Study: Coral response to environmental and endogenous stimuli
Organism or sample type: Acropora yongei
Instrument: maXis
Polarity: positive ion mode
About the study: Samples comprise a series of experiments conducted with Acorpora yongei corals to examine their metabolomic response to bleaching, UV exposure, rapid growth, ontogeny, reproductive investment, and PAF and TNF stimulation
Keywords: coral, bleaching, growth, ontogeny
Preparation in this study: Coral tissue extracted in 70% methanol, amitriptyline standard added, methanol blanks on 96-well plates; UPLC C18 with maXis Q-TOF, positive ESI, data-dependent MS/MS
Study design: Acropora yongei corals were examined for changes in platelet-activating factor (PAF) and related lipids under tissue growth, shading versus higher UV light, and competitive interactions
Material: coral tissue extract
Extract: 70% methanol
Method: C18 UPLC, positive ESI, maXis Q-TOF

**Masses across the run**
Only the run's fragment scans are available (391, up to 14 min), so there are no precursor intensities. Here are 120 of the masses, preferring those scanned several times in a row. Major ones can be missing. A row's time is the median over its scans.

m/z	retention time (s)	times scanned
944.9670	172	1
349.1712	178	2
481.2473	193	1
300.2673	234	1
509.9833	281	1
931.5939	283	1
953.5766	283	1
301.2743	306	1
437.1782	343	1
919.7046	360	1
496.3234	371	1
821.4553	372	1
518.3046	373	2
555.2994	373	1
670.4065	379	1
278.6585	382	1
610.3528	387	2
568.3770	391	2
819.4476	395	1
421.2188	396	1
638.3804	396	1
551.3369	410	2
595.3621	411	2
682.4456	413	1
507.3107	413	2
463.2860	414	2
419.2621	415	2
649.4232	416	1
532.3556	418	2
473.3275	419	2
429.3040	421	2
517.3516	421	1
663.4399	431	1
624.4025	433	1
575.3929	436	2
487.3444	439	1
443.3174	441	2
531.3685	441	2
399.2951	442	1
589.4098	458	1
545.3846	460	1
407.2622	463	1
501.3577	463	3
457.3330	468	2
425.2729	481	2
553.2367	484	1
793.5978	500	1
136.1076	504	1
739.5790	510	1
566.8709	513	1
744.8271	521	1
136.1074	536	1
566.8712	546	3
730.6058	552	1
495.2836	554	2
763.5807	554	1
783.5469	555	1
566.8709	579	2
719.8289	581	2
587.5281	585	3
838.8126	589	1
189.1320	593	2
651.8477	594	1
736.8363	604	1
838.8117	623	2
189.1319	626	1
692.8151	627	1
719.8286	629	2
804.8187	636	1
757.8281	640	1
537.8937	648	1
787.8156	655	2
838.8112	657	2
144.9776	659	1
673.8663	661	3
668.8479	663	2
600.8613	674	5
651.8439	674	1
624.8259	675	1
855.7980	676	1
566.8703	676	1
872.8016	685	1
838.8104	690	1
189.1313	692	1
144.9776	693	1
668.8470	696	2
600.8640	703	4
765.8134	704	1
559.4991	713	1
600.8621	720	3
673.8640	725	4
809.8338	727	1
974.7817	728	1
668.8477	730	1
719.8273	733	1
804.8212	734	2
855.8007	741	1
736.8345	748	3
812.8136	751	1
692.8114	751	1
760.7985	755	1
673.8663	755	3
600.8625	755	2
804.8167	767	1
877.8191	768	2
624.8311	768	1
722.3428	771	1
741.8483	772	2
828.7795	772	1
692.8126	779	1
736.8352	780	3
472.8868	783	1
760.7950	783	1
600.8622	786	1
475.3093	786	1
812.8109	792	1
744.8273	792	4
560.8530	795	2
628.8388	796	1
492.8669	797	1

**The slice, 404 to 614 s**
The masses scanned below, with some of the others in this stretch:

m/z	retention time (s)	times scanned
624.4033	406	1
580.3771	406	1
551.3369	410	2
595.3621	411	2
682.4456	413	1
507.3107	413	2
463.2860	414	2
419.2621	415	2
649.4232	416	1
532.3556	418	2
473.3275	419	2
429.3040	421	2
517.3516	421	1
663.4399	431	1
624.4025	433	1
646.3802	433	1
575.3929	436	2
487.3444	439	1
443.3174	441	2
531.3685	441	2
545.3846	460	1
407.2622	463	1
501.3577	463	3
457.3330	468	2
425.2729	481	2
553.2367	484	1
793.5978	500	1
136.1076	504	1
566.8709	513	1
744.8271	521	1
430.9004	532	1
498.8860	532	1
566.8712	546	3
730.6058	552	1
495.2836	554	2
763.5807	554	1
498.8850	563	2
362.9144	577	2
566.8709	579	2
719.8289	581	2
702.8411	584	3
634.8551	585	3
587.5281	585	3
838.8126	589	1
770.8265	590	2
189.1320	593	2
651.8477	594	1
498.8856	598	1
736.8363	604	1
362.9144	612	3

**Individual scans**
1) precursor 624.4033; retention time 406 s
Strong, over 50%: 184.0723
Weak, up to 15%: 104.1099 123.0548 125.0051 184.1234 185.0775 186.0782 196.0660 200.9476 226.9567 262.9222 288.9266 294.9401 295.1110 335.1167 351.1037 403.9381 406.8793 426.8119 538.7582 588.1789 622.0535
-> Ion formula probably C34H59NO7P+. Class: Glycerophospholipids.

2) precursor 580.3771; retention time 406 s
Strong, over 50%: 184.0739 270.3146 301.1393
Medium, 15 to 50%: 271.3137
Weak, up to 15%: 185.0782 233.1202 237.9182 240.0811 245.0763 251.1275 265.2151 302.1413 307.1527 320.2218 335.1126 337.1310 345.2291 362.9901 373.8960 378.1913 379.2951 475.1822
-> Ion formula probably C32H55NO6P+. This scan alone may not settle the call.

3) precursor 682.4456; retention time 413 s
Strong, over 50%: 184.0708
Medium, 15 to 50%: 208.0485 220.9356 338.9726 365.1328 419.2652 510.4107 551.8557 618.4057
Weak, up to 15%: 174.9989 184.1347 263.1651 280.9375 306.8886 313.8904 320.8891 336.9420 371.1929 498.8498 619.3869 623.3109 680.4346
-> Ion formula probably C37H65NO8P+.

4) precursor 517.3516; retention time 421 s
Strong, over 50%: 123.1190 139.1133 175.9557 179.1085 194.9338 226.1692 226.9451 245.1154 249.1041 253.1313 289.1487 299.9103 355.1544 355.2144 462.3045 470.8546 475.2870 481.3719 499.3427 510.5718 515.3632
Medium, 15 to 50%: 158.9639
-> Losses from the precursor: H2O to 499.3427. Ion formula probably C31H49O6+.

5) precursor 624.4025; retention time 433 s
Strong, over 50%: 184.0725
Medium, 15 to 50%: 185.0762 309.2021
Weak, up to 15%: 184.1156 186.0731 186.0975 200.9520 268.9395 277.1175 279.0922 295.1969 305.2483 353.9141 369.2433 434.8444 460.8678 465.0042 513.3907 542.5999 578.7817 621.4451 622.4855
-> Fragment formulas: 305.2483 C20H33O2+, 277.1175 C12H22O5P+, 184.0725 C5H15NO4P+. Probably PC 26:4, C34H60NO8P, as [M+H-H2O]+.

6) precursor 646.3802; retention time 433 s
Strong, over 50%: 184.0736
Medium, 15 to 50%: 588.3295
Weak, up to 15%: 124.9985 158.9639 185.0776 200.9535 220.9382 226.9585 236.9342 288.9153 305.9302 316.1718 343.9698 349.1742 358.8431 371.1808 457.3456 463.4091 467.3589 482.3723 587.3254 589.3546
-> Ion formula probably C34H58NNaO7P+. This ion alone may not settle the call.

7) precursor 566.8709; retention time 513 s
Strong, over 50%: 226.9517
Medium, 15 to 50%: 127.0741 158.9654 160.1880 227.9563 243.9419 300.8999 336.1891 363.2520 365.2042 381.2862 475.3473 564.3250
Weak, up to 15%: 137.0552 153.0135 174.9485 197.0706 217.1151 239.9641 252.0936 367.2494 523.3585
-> Likely inorganic or metal-containing ion. This scan alone may not settle the call.

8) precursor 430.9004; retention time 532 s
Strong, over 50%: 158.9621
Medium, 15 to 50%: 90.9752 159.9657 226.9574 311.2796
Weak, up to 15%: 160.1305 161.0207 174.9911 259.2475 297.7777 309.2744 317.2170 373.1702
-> Likely inorganic or metal-containing ion.

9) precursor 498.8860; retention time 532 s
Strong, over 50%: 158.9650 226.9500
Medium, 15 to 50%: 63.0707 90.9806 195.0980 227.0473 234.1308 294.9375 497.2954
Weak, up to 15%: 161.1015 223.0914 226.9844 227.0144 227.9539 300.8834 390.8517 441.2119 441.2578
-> Likely inorganic or metal-containing ion. This scan alone may not settle the call.

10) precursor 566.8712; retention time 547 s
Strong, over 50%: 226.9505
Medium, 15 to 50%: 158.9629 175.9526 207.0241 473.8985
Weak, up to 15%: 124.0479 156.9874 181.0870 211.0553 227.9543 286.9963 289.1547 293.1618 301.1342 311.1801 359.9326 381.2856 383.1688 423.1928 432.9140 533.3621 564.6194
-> Likely inorganic or metal-containing ion. This scan alone may not settle the call.

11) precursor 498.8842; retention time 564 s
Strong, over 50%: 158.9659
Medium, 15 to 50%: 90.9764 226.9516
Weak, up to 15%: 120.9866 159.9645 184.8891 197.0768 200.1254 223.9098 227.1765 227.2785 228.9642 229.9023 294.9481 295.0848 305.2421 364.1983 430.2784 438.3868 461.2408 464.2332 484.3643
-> Likely inorganic or metal-containing ion. This scan alone may not settle the call.

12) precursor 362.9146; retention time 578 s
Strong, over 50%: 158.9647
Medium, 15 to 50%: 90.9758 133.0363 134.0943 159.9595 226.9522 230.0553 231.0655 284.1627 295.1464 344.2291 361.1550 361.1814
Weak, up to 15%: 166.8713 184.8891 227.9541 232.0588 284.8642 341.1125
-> Likely inorganic or metal-containing ion. This scan alone may not settle the call.

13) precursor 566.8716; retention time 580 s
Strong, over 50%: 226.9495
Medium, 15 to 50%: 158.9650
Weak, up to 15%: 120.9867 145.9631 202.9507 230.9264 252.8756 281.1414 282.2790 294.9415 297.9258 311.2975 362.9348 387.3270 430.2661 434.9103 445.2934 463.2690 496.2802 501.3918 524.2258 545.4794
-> Likely inorganic or metal-containing ion. This scan alone may not settle the call.

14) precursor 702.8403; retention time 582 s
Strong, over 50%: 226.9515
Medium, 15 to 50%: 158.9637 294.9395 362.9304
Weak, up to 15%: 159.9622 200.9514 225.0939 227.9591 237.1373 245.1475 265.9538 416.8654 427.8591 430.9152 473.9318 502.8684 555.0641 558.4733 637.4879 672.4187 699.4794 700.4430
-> Likely salt cluster ion: C7H9N2O21Na9K+.

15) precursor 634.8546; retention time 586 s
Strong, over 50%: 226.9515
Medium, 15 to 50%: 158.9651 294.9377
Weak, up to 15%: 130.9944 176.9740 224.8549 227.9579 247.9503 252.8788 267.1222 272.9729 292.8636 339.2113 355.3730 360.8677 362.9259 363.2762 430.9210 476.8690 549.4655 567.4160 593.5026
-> Likely inorganic or metal-containing ion. This scan alone may not settle the call.

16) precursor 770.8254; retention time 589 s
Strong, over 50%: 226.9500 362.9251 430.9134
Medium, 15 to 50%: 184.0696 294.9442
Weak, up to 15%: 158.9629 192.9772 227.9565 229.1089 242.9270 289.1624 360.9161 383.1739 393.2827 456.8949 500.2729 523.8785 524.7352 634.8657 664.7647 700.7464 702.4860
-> Likely salt cluster ion: C8H13O23S2Na10+. This scan alone may not settle the call.

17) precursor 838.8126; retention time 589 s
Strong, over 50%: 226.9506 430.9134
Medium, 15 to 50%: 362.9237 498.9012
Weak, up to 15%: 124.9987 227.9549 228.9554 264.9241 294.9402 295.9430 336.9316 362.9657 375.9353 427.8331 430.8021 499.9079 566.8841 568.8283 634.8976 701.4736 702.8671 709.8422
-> Likely salt cluster ion: C9H11N2O25Na11K+. This scan alone may not settle the call.

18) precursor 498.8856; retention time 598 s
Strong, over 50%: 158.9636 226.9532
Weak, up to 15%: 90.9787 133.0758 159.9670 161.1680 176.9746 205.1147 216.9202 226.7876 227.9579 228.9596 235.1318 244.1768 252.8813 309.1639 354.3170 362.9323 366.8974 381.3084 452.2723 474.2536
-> Likely inorganic or metal-containing ion.

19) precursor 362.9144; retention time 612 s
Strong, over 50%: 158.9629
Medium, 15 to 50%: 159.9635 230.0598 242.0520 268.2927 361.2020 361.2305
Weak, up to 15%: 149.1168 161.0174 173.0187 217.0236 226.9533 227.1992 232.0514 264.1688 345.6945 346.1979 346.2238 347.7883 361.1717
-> Likely inorganic or metal-containing ion. This scan alone may not settle the call.

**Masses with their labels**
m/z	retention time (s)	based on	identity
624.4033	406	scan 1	tentatively C34H59NO7P+
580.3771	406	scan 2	tentatively C32H55NO6P+
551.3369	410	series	probably a PEG-type polymer or detergent, in a series 44.026 Da apart in neutral mass
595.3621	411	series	probably a PEG-type polymer or detergent, in a series 44.026 Da apart in neutral mass
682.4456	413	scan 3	tentatively C37H65NO8P+
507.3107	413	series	probably a PEG-type polymer or detergent, in a series 44.026 Da apart in neutral mass
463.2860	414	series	probably a PEG-type polymer or detergent, in a series 44.026 Da apart in neutral mass
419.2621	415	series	probably a PEG-type polymer or detergent, in a series 44.026 Da apart in neutral mass
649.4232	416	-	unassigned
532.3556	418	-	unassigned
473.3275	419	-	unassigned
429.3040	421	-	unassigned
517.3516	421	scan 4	tentatively C31H49O6+
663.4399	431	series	probably a PEG-type polymer or detergent, in a series 44.026 Da apart in neutral mass
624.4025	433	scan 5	likely PC 26:4, C34H60NO8P [M+H-H2O]+
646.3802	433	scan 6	tentatively C34H58NNaO7P+
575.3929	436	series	probably a PEG-type polymer or detergent, in a series 44.026 Da apart in neutral mass
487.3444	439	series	probably a PEG-type polymer or detergent, in a series 44.026 Da apart in neutral mass
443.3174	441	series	probably a PEG-type polymer or detergent, in a series 44.026 Da apart in neutral mass
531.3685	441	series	probably a PEG-type polymer or detergent, in a series 44.026 Da apart in neutral mass
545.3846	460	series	probably a PEG-type polymer or detergent, in a series 44.026 Da apart in neutral mass
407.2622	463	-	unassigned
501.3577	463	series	probably a PEG-type polymer or detergent, in a series 44.026 Da apart in neutral mass
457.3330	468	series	probably a PEG-type polymer or detergent, in a series 44.026 Da apart in neutral mass
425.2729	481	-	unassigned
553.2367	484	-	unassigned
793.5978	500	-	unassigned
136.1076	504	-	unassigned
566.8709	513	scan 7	probably an inorganic or metal-containing ion
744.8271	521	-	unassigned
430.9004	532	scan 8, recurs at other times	probably an inorganic or metal-containing ion (perhaps background, or a peak's tail)
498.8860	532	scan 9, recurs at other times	probably an inorganic or metal-containing ion (perhaps background, or a peak's tail)
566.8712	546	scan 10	probably an inorganic or metal-containing ion
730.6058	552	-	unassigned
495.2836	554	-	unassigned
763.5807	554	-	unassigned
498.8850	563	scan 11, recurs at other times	probably an inorganic or metal-containing ion (perhaps background, or a peak's tail)
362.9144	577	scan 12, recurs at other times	probably an inorganic or metal-containing ion (perhaps background, or a peak's tail)
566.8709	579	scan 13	probably an inorganic or metal-containing ion
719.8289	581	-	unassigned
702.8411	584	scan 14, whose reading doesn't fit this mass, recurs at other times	unassigned (perhaps background, or a peak's tail)
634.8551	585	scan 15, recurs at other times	probably an inorganic or metal-containing ion (perhaps background, or a peak's tail)
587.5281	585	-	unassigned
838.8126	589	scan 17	probably a salt cluster ion
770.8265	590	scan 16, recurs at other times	probably a salt cluster ion (perhaps background, or a peak's tail)
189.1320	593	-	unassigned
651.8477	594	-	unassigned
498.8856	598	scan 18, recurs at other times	probably an inorganic or metal-containing ion (perhaps background, or a peak's tail)
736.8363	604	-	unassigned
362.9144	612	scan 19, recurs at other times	probably an inorganic or metal-containing ion (perhaps background, or a peak's tail)